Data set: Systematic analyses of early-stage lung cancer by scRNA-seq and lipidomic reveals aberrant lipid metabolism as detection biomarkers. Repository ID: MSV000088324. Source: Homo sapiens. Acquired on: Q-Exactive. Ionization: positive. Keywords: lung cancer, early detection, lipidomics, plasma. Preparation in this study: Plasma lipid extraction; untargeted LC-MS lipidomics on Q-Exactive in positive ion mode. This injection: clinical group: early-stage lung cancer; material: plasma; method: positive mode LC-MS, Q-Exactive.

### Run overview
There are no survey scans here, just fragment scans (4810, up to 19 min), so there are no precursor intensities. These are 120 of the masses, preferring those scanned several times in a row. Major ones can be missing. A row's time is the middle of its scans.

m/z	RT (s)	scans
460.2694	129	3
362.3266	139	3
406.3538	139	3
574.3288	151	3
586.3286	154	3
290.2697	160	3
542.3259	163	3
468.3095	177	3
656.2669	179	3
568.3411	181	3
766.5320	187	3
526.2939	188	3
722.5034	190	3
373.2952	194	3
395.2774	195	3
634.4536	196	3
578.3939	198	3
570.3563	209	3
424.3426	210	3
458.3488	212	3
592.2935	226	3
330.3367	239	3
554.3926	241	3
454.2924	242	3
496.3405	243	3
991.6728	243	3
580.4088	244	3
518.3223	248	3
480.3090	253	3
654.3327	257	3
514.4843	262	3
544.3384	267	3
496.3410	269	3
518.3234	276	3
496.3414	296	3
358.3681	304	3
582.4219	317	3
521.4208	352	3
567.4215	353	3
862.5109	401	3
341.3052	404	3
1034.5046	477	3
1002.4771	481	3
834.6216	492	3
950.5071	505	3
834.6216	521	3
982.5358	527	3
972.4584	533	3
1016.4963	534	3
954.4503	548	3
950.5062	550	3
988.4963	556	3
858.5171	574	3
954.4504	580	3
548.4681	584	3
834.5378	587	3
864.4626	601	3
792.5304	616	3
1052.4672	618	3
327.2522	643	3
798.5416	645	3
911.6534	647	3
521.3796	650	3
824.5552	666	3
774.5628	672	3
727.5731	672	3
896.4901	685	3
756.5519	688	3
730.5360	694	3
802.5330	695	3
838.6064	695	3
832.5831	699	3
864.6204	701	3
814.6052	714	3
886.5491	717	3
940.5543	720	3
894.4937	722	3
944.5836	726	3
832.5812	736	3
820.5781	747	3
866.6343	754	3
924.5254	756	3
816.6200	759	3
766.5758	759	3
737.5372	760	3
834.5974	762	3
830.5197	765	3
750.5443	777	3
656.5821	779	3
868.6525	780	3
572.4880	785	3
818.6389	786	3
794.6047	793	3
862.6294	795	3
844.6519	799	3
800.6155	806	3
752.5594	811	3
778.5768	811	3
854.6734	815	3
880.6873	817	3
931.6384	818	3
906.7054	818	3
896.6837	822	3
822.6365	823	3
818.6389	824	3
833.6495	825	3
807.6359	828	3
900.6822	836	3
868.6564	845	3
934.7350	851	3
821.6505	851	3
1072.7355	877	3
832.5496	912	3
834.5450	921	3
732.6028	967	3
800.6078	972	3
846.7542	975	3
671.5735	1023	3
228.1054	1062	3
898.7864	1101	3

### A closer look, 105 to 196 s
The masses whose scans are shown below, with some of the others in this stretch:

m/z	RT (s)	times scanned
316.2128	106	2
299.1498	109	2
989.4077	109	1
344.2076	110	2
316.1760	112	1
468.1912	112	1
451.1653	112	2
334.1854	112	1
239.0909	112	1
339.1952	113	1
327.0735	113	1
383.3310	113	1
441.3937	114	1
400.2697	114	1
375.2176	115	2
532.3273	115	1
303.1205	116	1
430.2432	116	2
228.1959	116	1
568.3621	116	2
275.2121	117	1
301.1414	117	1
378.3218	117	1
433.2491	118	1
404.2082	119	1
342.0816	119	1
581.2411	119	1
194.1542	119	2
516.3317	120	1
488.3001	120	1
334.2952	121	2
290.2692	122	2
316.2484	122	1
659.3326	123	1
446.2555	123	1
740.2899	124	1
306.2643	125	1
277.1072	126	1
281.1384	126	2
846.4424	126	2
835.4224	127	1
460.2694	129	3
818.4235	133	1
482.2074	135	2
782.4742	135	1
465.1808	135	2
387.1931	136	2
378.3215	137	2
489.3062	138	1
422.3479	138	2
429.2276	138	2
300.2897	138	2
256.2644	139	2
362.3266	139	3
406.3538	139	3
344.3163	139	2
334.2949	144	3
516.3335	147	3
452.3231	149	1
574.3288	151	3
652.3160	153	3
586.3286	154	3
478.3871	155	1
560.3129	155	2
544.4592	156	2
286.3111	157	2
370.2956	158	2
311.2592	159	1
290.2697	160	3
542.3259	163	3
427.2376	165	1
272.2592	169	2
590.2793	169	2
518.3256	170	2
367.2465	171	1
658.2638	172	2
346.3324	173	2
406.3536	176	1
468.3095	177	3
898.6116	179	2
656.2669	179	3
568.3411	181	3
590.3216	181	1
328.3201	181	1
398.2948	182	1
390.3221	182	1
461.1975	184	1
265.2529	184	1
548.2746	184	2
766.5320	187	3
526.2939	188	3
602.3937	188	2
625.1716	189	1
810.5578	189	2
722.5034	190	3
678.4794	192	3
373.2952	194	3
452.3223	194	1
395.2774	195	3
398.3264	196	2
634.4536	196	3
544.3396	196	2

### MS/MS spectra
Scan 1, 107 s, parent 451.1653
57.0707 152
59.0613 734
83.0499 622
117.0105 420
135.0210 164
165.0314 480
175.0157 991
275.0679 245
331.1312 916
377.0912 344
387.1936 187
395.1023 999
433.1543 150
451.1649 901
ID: Tentative composition C19H33O8P2+. Confidence 0.61.
Annotated peaks: 451.1649: precursor | 433.1543: C19H31O7P2+ (loss of H2O) | 395.1023: C15H25O8P2+ (loss of C4H8) | 377.0912: C15H23O7P2+ (loss of C4H10O) | 175.0157: C6H8O4P+ | 165.0314: C5H10O4P+ | 135.0210: C4H8O3P+ | 83.0499: C5H7O+ | 57.0707: C4H9+

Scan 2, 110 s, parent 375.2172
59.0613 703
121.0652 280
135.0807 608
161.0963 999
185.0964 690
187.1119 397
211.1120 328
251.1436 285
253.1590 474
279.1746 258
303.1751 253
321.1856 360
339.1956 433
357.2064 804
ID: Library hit: methylprednisolone; C22H30O5; [M+H]+; CC1CC2C(C(O)CC3(C)C2CCC3(O)C(=O)CO)C2(C)C=CC(=O)C=C12. The spectrum does not separate it from CC1=C2CC(=O)C=CC2(C)C2C(O)CC3(C)C(CCC3(O)C(=O)CO)C2C1. Class: Lipids and lipid-like molecules / Steroids and steroid derivatives.
Annotated peaks: 357.2064: C22H29O4+ (loss of H2O) | 339.1956: C22H27O3+ (loss of 2 H2O) | 321.1856: C22H25O2+ (loss of 3 H2O) | 303.1751: C22H23O+ | 279.1746: C20H23O+ | 253.1590: C18H21O+ | 211.1120: C15H15O+ | 187.1119: C13H15O+ | 185.0964: C13H13O+ | 161.0963: C11H13O+ | 135.0807: C9H11O+ | 121.0652: C8H9O+

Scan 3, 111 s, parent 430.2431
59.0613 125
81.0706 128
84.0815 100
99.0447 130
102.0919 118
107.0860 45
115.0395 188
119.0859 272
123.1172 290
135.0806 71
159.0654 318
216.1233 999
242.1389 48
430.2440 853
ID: Likely COC(=O)CCC(=O)OCCN1C(C)(C)CC(OC(=O)CCC(=O)OC)CC1(C)C (C21H35NO8, [M+H]+). Confidence 0.76. Likely class: Carboxylic acids and derivatives.
Possible structures for C21H35NO8 [M+H]+ (probability): 0.76 COC(=O)CCC(=O)OCCN1C(C)(C)CC(OC(=O)CCC(=O)OC)CC1(C)C | 0.24 not listed
Annotated peaks: 430.2440: precursor | 242.1389: C12H20NO4+ | 216.1233: C10H18NO4+ | 159.0654: C7H11O4+ | 135.0806: C9H11O+ | 123.1172: C9H15+ | 119.0859: C9H11+ | 115.0395: C5H7O3+ | 107.0860: C8H11+ | 102.0919: C5H12NO+ | 99.0447: C5H7O2+ | 84.0815: C5H10N+ tetrahydropyridinium (piperidine type) | 81.0706: C6H9+

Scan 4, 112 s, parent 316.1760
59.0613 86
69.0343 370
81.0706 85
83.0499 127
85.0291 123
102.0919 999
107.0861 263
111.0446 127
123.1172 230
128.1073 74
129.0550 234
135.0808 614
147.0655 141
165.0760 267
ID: Composition C15H26NO6+; not identified further. Confidence 0.96.
Annotated peaks: 165.0760: C6H13O5+ | 147.0655: C6H11O4+ | 135.0808: C9H11O+ | 129.0550: C6H9O3+ | 123.1172: C9H15+ | 111.0446: C6H7O2+ | 107.0861: C8H11+ | 85.0291: C4H5O2+ | 83.0499: C5H7O+ | 81.0706: C6H9+ | 69.0343: C4H5O+

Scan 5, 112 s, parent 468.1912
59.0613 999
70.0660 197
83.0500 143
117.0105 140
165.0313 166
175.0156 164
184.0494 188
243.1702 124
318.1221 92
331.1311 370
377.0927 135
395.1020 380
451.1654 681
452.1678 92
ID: Losses from the precursor: NH3 to 451.1654. Low-mass fragments fit 70.0660 C4H8N+, 59.0613 C2H7N2+. Formula candidates: C20H30N5O6S+, score 0.21; C23H27ClN7O2+, score 0.10.

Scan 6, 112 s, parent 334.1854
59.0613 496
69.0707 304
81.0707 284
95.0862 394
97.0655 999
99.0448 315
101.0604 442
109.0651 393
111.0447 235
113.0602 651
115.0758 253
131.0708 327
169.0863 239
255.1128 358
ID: Composition C15H28NO7+; not identified further. Confidence 0.98.
Annotated peaks: 169.0863: C9H13O3+ | 131.0708: C6H11O3+ | 115.0758: C6H11O2+ | 113.0602: C6H9O2+ | 111.0447: C6H7O2+ | 109.0651: C7H9O+ | 101.0604: C5H9O2+ | 99.0448: C5H7O2+ | 97.0655: C6H9O+ | 95.0862: C7H11+ | 81.0707: C6H9+ | 69.0707: C5H9+

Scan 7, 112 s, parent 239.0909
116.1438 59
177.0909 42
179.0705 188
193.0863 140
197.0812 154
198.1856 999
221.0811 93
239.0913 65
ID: Likely formula C12H14O5 ([M+H]+, ion C12H15O5+). Much of the strong signal is not assigned to this ion.

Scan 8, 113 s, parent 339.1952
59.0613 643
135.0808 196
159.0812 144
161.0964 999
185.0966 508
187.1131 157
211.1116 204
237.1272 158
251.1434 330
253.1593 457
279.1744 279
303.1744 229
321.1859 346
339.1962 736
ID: Appears at about the same time as scan 2, and the two masses fit one molecule, C22H30O5, as [M+H]+ there and [M+H-2H2O]+ here. The ion is then C22H27O3+.
Possible structures (probability): 0.28 methylprednisolone, CC1CC2C(C(O)CC3(C)C2CCC3(O)C(=O)CO)C2(C)C=CC(=O)C=C12 as [M+H-2H2O]+ | 0.14 CC1=CC(=O)C=C2CCC3C(C(O)CC4(C)C3CCC4(O)C(=O)CO)C12C as [M+H-2H2O]+ | 0.07 CC1CC2C(=CCC3(C)C2CCC3(O)C(=O)CO)C2(C)C=CC(=O)C=C12 as [M+H-H2O]+ | 0.04 CC1CC2C(C(O)CC3(C)C2CCC32OCC2=O)C2(C)C=CC(=O)C=C12 as [M+H-H2O]+ | 0.04 CC1=CC2(C)C(=CC1=O)CCC1C2=CCC2(C)C1CCC2(O)C(=O)CO as [M+H-H2O]+ | 0.43 not listed
Annotated peaks: 339.1962: precursor | 321.1859: C22H25O2+ (loss of H2O) | 303.1744: C22H23O+ (loss of 2 H2O) | 279.1744: C20H23O+ (loss of C2H4O2) | 253.1593: C18H21O+ (loss of C4H6O2) | 251.1434: C18H19O+ (loss of C4H8O2) | 237.1272: C17H17O+ | 211.1116: C15H15O+ | 187.1131: C13H15O+ | 185.0966: C13H13O+ | 161.0964: C11H13O+ | 159.0812: C11H11O+ | 135.0808: C9H11O+

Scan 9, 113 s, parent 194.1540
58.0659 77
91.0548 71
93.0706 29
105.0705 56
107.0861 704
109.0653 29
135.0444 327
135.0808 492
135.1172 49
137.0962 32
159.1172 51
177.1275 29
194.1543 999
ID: Composition C12H20NO+; not identified further. Confidence 0.99.
Annotated peaks: 194.1543: precursor | 177.1275: C12H17O+ (loss of NH3) | 159.1172: C12H15+ (loss of H2O + NH3) | 137.0962: C9H13O+ (loss of C3H7N) | 135.1172: C10H15+ (loss of C2H5NO) | 135.0808: C9H11O+ (loss of C3H9N) | 109.0653: C7H9O+ (loss of C5H11N) | 107.0861: C8H11+ (loss of C4H9NO) | 105.0705: C8H9+ (loss of C4H11NO) | 93.0706: C7H9+ | 91.0548: C7H7+ | 58.0659: C3H8N+

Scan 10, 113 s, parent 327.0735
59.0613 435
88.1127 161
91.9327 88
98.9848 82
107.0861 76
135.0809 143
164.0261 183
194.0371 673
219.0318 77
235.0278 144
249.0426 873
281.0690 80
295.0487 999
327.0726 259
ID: Likely formula C14H15ClN2O5 ([M+H]+, ion C14H16ClN2O5+). Confidence 0.90.
Annotated peaks: 327.0726: precursor | 295.0487: C13H12ClN2O4+ (loss of CH4O) | 281.0690: C13H14ClN2O3+ (loss of CH2O2) | 249.0426: C12H10ClN2O2+ (loss of C2H6O3) | 235.0278: C11H8ClN2O2+ (loss of C3H8O3) | 219.0318: C11H8ClN2O+ | 194.0371: C10H9ClNO+ | 164.0261: C9H7ClN+ | 135.0809: C9H11O+ | 107.0861: C8H11+ | 98.9848: CH4ClO3+ | 59.0613: C2H7N2+

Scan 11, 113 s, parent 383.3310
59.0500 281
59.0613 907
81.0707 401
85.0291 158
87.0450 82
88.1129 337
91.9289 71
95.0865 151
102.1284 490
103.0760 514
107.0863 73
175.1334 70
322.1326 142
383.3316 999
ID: Tentative composition C27H43O+. The call may need more than this one scan.

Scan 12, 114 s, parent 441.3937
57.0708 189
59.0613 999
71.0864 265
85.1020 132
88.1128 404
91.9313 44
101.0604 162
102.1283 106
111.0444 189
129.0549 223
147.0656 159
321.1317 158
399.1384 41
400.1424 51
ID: Likely formula C27H52O4 ([M+H]+, ion C27H53O4+). Much of the strong signal is not assigned to this ion.

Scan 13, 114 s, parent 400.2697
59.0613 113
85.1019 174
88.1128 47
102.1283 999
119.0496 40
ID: Low-mass fragments fit 102.1283 C6H16N+, 85.1019 C6H13+, 59.0613 C2H7N2+.

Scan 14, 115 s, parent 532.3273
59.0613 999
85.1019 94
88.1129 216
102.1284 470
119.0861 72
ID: Low-mass fragments fit 119.0861 C9H11+, 102.1284 C6H16N+, 88.1129 C5H14N+, 85.1019 C6H13+, 59.0613 C2H7N2+.

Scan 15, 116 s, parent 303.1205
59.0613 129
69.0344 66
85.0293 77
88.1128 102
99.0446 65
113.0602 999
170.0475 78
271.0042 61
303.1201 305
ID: Tentative composition C15H20NaO5+. This ion alone may not settle the call. Confidence 0.69.
Annotated peaks: 303.1201: precursor | 113.0602: C6H9O2+ | 99.0446: C5H7O2+ | 85.0293: C4H5O2+ | 69.0344: C4H5O+

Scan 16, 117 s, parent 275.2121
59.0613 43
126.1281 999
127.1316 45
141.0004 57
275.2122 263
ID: Likely Ropivacaine, CCCN1CCCCC1C(=O)Nc1c(C)cccc1C (C17H26N2O, [M+H]+). Confidence 0.77. Likely class: Carboxylic acids and derivatives.
Possible structures for C17H26N2O [M+H]+ (probability): 0.77 Ropivacaine, CCCN1CCCCC1C(=O)Nc1c(C)cccc1C | 0.23 not listed
Annotated peaks: 275.2122: precursor | 126.1281: C8H16N+ | 59.0613: C2H7N2+

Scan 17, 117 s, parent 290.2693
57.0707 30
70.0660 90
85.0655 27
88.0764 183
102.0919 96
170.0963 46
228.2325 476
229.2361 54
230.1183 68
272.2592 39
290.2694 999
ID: [M+H]+ of C16H35NO3; probably 2-[decyl-[2-(2-hydroxyethoxy)ethyl]amino]ethanol, CCCCCCCCCCN(CCO)CCOCCO or a near isomer. Confidence 0.70.
Annotated peaks: 290.2694: precursor | 272.2592: C16H34NO2+ (loss of H2O) | 228.2325: C14H30NO+ (loss of C2H6O2) | 102.0919: C5H12NO+ | 88.0764: C4H10NO+ | 85.0655: C5H9O+ | 70.0660: C4H8N+ | 57.0707: C4H9+

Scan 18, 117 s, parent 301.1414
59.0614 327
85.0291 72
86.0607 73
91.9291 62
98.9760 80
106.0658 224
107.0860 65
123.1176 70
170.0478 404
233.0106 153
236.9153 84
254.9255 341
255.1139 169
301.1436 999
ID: Low-mass fragments fit 123.1176 C9H15+, 107.0860 C8H11+, 106.0658 C7H8N+, 86.0607 C4H8NO+, 85.0291 C4H5O2+, 59.0614 C2H7N2+.

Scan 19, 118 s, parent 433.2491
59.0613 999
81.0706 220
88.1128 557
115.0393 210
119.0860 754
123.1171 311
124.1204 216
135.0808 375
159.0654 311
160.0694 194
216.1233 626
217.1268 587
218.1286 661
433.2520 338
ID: The ion at 217.1268 would be the monomer if this is a proton-bound dimer. Low-mass fragments fit 123.1171 C9H15+, 119.0860 C9H11+, 115.0393 C5H7O3+, 88.1128 C5H14N+, 81.0706 C6H9+, 59.0613 C2H7N2+.

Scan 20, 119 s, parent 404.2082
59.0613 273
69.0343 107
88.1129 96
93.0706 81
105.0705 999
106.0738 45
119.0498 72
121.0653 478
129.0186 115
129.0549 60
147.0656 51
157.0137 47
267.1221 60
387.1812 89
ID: Likely formula C22H26O6 ([M+NH4]+, ion C22H30NO6+). Confidence 0.94.
Possible structures for C22H26O6 [M+NH4]+ (probability): 0.47 Cc1ccc(C2OC3COC(c4ccc(C)cc4)OC3C(C(O)CO)O2)cc1 | 0.09 Cc1ccc(C2OCC(C(O)C(O)C3COC(c4ccc(C)cc4)O3)O2)cc1 | 0.04 Cc1ccccc1C1OC2COC(c3ccccc3C)OC2C(C(O)CO)O1 | 0.03 Cc1ccc(C2OCC(C3OC(c4ccc(C)cc4)OC3C(O)CO)O2)cc1 | 0.37 not listed
Annotated peaks: 387.1812: C22H27O6+ (loss of NH3) | 267.1221: C14H19O5+ | 157.0137: C6H5O5+ | 147.0656: C6H11O4+ | 129.0549: C6H9O3+ | 129.0186: C5H5O4+ | 121.0653: C8H9O+ | 119.0498: C8H7O+ | 105.0705: C8H9+ | 93.0706: C7H9+ | 69.0343: C4H5O+

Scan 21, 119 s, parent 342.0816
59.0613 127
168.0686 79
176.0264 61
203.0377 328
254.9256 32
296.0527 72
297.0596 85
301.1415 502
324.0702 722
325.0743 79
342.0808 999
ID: [M+H]+ of C18H13ClFN3O; best candidate, uncertain: alpha-Hydroxymidazolam, OCc1ncc2n1-c1ccc(Cl)cc1C(c1ccccc1F)=NC2. Confidence 0.66. Likely class: Benzodiazepines.
Possible structures for C18H13ClFN3O [M+H]+ (probability): 0.66 alpha-Hydroxymidazolam, OCc1ncc2n1-c1ccc(Cl)cc1C(c1ccccc1F)=NC2 | 0.10 4-hydroxymidazolam, Cc1ncc2n1-c1ccc(Cl)cc1C(c1ccccc1F)=NC2O | 0.24 not listed
Annotated peaks: 342.0808: precursor | 324.0702: C18H12ClFN3+ (loss of H2O) | 297.0596: C17H11ClFN2+ (loss of CH3NO) | 59.0613: C2H7N2+

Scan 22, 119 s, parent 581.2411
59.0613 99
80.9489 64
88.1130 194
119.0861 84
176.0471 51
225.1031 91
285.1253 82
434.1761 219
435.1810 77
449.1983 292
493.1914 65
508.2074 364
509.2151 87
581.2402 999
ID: Likely formula C33H32N4O6 ([M+H]+, ion C33H33N4O6+). Confidence 0.75.
Annotated peaks: 581.2402: precursor | 493.1914: C29H25N4O4+ (loss of C4H8O2) | 285.1253: C16H17N2O3+ | 225.1031: C14H13N2O+ | 176.0471: C8H6N3O2+ | 119.0861: C9H11+ | 88.1130: C5H14N+ | 59.0613: C2H7N2+

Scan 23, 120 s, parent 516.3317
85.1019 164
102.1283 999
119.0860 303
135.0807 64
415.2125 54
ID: Formula candidates: C30H46NO6+, score 0.66. Assuming C30H46NO6+: fragment formulas: 415.2125 C24H31O6+, 135.0807 C9H11O+, 119.0860 C9H11+, 102.1283 C6H16N+, 85.1019 C6H13+.

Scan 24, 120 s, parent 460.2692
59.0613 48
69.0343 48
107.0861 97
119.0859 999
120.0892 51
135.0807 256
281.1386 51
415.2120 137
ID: Losses from the precursor: C2H7N to 415.2120. Low-mass fragments fit 119.0859 C9H11+, 107.0861 C8H11+. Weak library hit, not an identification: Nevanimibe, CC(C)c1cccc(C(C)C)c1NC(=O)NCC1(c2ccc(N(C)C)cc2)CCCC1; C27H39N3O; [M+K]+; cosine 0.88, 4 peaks.

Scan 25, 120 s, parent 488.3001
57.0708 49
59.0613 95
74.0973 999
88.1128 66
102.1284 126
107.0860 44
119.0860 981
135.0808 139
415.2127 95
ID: [M+Na]+ of C26H43NO6; best candidate, uncertain: glycocholic acid, CC(CCC(=O)NCC(=O)O)C1CCC2C3C(O)CC4CC(O)CCC4(C)C3CC(O)C12C. This ion alone may not settle the call. Confidence 0.66.
Annotated peaks: 415.2127: C22H32NaO6+ (loss of C4H11N) | 135.0808: C9H11O+ | 119.0860: C9H11+ | 107.0860: C8H11+ | 102.1284: C6H16N+ | 88.1128: C5H14N+ | 74.0973: C4H12N+ | 57.0708: C4H9+

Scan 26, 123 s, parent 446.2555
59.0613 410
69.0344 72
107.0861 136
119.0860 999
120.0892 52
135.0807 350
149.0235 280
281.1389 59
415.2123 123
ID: Likely formula C25H32O6 ([M+NH4]+, ion C25H36NO6+). A better scan would help confirm this. Confidence 0.81.
Possible structures for C25H32O6 [M+NH4]+ (probability): 0.11 Cc1ccc(C2OC(C(O)CO)C3OC(c4ccc(C)c(C)c4)OC(C)C3O2)cc1C | 0.07 Cc1ccc(C2OC3COC(c4ccc(C(C)C)cc4)OC3C(C(O)CO)O2)cc1C | 0.04 Cc1ccc(C2OCC3OC(c4ccc(C(C)C)cc4)OC(C(O)CO)C3O2)cc1C | 0.78 not listed
Annotated peaks: 415.2123: C24H31O6+ (loss of CH5N) | 281.1389: C15H21O5+ | 149.0235: C8H5O3+ | 135.0807: C9H11O+ | 119.0860: C9H11+ | 107.0861: C8H11+ | 69.0344: C4H5O+

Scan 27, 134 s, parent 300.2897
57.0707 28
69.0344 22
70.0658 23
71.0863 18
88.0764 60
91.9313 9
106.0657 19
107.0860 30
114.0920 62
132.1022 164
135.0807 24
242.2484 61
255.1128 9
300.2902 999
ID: Composition C18H38NO2+; not identified further. Possibly formed in the source. Confidence 1.00.
Annotated peaks: 300.2902: precursor | 242.2484: C15H32NO+ (loss of C3H6O) | 132.1022: C6H14NO2+ | 114.0920: C6H12NO+ | 107.0860: C8H11+ | 88.0764: C4H10NO+ | 71.0863: C5H11+ | 70.0658: C4H8N+ | 69.0344: C4H5O+ | 57.0707: C4H9+

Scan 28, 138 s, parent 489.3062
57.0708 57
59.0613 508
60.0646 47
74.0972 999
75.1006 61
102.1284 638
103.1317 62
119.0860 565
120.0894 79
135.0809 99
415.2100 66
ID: Low-mass fragments fit 119.0860 C9H11+, 102.1284 C6H16N+, 74.0972 C4H12N+, 59.0613 C2H7N2+, 57.0708 C4H9+.

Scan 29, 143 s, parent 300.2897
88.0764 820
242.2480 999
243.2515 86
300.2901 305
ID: Composition C18H38NO2+; not identified further. Confidence 0.97.
Annotated peaks: 300.2901: precursor | 242.2480: C15H32NO+ (loss of C3H6O) | 88.0764: C4H10NO+

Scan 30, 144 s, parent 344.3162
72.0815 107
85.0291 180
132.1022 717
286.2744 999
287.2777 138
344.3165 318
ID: Composition C20H42NO3+; not identified further. Confidence 0.98.
Annotated peaks: 344.3165: precursor | 286.2744: C17H36NO2+ (loss of C3H6O) | 132.1022: C6H14NO2+ | 85.0291: C4H5O2+ | 72.0815: C4H10N+

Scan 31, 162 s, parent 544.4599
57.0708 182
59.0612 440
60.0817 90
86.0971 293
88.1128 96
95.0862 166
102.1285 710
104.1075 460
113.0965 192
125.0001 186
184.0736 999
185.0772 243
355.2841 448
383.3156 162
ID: Low-mass fragments fit 104.1075 C5H14NO+, 102.1285 C6H16N+, 95.0862 C7H11+, 88.1128 C5H14N+, 86.0971 C5H12N+, 60.0817 C3H10N+, 59.0612 C2H7N2+, 57.0708 C4H9+.

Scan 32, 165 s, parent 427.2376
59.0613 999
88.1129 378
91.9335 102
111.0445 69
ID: Low-mass fragments fit 88.1129 C5H14N+, 59.0613 C2H7N2+. Formula candidates: C20H35N4O4S+, score 0.11.

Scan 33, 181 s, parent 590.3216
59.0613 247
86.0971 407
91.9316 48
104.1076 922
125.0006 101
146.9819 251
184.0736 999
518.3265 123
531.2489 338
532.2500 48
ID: Composition C30H50NNaO7P+; not identified further. Confidence 0.97. Likely class: Glycerophospholipids.
Annotated peaks: 531.2489: C27H41NaO7P+ (loss of C3H9N) | 146.9819: C2H5NaO4P+ | 104.1076: C5H14NO+ | 86.0971: C5H12N+

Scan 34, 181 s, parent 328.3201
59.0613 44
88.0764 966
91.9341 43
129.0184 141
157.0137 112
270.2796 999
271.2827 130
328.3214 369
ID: Composition C20H42NO2+; not identified further. Confidence 0.97.
Annotated peaks: 328.3214: precursor | 270.2796: C17H36NO+ (loss of C3H6O) | 88.0764: C4H10NO+

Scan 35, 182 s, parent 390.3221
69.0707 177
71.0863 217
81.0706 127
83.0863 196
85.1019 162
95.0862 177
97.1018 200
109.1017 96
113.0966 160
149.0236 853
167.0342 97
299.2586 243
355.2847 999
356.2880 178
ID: Likely formula C21H40O5 ([M+NH4]+, ion C21H44NO5+). Confidence 0.99.
Annotated peaks: 355.2847: C21H39O4+ (loss of H2O + NH3) | 299.2586: C18H35O3+ (loss of C3H9NO2) | 113.0966: C7H13O+ | 109.1017: C8H13+ | 97.1018: C7H13+ | 95.0862: C7H11+ | 85.1019: C6H13+ | 83.0863: C6H11+ | 81.0706: C6H9+ | 71.0863: C5H11+ | 69.0707: C5H9+

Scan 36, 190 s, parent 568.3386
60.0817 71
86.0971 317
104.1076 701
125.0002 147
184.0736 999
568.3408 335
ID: LPC 22:6, C30H50NO7P, [M+H]+; lysophosphatidylcholine by its class-specific fragments.
Annotated peaks: 568.3408: precursor | 125.0002: C2H6O4P+ | 104.1076: C5H14NO+ | 86.0971: C5H12N+ | 60.0817: C3H10N+

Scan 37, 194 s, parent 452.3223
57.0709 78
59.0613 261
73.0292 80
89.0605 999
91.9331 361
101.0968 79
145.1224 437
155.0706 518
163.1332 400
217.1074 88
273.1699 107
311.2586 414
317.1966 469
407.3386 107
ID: [M+NH4]+ of C22H42O8; probably Bis[2-(2-butoxyethoxy)ethyl] hexandioate, CCCCOCCOCCOC(=O)CCCCC(=O)OCCOCCOCCCC or a near isomer. Confidence 0.89.
Possible structures for C22H42O8 [M+NH4]+ (probability): 0.35 Bis[2-(2-butoxyethoxy)ethyl] hexandioate, CCCCOCCOCCOC(=O)CCCCC(=O)OCCOCCOCCCC | 0.04 bis[2-[2-(2-methylpropoxy)ethoxy]ethyl] hexanedioate, CC(C)COCCOCCOC(=O)CCCCC(=O)OCCOCCOCC(C)C | 0.04 bis[2-(2-butoxyethoxy)ethyl] 2-propylpropanedioate, CCCCOCCOCCOC(=O)C(CCC)C(=O)OCCOCCOCCCC | 0.57 not listed
Annotated peaks: 311.2586: C19H35O3+ | 217.1074: C10H17O5+ | 163.1332: C8H19O3+ | 155.0706: C8H11O3+ | 145.1224: C8H17O2+ | 101.0968: C6H13O+ | 89.0605: C4H9O2+ | 73.0292: C3H5O2+ | 57.0709: C4H9+

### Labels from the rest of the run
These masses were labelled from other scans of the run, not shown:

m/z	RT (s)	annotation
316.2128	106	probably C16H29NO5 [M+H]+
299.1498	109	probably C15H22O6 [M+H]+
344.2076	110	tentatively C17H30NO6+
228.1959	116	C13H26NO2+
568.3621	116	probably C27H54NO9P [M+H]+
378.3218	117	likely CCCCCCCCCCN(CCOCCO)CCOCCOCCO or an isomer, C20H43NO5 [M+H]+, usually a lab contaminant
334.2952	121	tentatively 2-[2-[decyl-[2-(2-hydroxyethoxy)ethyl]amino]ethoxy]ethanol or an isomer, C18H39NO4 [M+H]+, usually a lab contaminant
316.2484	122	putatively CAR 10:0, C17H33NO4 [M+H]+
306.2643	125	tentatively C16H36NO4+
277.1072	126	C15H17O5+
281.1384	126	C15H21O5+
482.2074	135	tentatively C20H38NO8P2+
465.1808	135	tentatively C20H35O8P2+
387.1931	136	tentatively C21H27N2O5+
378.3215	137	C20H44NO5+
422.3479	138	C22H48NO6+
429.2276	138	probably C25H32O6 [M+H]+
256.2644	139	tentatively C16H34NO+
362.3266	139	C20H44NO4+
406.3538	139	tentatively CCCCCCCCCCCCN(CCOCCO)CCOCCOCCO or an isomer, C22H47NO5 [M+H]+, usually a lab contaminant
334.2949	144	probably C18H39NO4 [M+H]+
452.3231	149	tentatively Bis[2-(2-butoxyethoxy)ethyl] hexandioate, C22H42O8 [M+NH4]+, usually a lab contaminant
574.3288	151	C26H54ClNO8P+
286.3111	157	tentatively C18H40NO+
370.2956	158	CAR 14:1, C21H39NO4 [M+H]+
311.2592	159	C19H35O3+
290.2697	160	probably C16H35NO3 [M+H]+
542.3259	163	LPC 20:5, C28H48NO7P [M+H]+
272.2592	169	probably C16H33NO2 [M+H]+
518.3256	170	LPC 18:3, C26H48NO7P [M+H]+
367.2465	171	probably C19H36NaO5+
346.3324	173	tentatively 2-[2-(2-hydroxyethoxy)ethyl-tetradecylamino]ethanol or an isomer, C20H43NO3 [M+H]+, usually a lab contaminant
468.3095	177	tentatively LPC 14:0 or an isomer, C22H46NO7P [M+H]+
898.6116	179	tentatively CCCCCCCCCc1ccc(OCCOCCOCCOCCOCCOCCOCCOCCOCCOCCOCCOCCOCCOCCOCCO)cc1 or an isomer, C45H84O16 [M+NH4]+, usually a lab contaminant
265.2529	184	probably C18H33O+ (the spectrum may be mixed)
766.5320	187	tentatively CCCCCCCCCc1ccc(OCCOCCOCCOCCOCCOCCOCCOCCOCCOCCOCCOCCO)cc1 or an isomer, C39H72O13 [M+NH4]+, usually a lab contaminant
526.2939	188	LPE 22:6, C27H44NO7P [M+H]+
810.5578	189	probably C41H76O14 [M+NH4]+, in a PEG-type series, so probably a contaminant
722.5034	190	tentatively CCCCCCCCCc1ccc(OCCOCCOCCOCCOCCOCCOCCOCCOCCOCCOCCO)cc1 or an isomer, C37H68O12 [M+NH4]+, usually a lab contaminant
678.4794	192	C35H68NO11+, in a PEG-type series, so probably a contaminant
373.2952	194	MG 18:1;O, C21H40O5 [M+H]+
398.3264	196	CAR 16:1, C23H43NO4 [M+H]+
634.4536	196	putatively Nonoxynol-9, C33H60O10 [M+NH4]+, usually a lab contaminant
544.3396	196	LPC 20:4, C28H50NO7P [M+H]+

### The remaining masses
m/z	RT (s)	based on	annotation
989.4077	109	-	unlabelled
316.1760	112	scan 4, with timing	probably [M+NH4]+ of the molecule that gives 299.1498 (C15H22O6)
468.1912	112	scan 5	unlabelled
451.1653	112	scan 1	tentatively C19H33O8P2+
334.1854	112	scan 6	C15H28NO7+
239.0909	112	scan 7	probably C12H14O5 [M+H]+ (the spectrum may be mixed)
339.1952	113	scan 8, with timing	probably [M+H-2H2O]+ of the molecule that gives 375.2176 (putatively methylprednisolone or an isomer)
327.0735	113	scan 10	probably C14H15ClN2O5 [M+H]+
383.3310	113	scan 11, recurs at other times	tentatively C27H43O+ (perhaps background, or a peak's tail)
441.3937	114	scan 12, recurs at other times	probably C27H52O4 [M+H]+ (the spectrum may be mixed) (perhaps background, or a peak's tail)
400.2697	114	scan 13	unlabelled
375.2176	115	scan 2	putatively methylprednisolone or an isomer, C22H30O5 [M+H]+
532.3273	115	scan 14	unlabelled
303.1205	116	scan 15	tentatively C15H20NaO5+
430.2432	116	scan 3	likely COC(=O)CCC(=O)OCCN1C(C)(C)CC(OC(=O)CCC(=O)OC)CC1(C)C, C21H35NO8 [M+H]+, usually a lab contaminant
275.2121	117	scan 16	likely Ropivacaine, C17H26N2O [M+H]+
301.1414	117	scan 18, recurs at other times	unlabelled (perhaps background, or a peak's tail)
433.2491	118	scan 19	unlabelled
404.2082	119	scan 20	probably C22H26O6 [M+NH4]+
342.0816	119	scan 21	tentatively alpha-Hydroxymidazolam, C18H13ClFN3O [M+H]+
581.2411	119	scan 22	probably C33H32N4O6 [M+H]+
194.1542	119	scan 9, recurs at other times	C12H20NO+ (perhaps background, or a peak's tail)
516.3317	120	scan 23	unlabelled
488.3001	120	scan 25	tentatively glycocholic acid, C26H43NO6 [M+Na]+
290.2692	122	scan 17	likely 2-[decyl-[2-(2-hydroxyethoxy)ethyl]amino]ethanol or an isomer, C16H35NO3 [M+H]+, usually a lab contaminant
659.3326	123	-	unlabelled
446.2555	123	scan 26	probably C25H32O6 [M+NH4]+
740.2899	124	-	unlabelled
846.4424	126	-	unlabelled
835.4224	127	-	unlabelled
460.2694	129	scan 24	unlabelled
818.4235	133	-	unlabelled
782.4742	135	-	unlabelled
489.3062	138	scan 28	unlabelled
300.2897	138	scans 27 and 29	C18H38NO2+
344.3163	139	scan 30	C20H42NO3+
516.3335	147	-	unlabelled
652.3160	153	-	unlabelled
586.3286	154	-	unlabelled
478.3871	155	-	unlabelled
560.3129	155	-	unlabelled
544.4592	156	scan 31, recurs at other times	unlabelled (perhaps background, or a peak's tail)
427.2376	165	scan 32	unlabelled
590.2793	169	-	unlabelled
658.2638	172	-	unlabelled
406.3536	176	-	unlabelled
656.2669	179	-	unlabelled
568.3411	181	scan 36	LPC 22:6, C30H50NO7P [M+H]+
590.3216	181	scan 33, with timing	probably [M+Na]+ of the molecule that gives 568.3411 (LPC 22:6)
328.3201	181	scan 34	C20H42NO2+
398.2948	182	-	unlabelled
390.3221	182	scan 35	probably C21H40O5 [M+NH4]+
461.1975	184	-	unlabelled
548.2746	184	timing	probably [M+Na]+ of the molecule that gives 526.2939 (LPE 22:6)
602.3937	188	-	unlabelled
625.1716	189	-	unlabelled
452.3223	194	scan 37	likely Bis[2-(2-butoxyethoxy)ethyl] hexandioate or an isomer, C22H42O8 [M+NH4]+, usually a lab contaminant
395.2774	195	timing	probably [M+Na]+ of the molecule that gives 373.2952 (MG 18:1;O)

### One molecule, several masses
- At 109 s, 2 masses probably come from one molecule, C15H22O6: 299.1498 [M+H]+ and 316.1760 [M+NH4]+.
- At 115 s, 2 masses probably come from one molecule, putatively methylprednisolone or an isomer (C22H30O5): 375.2176 [M+H]+ and 339.1952 [M+H-2H2O]+.
- At 181 s, 2 masses probably come from one molecule, LPC 22:6 (C30H50NO7P): 568.3411 [M+H]+ and 590.3216 [M+Na]+.
- At 188 s, 2 masses probably come from one molecule, LPE 22:6 (C27H44NO7P): 526.2939 [M+H]+ and 548.2746 [M+Na]+.
- At 194 s, 2 masses probably come from one molecule, MG 18:1;O (C21H40O5): 373.2952 [M+H]+ and 395.2774 [M+Na]+.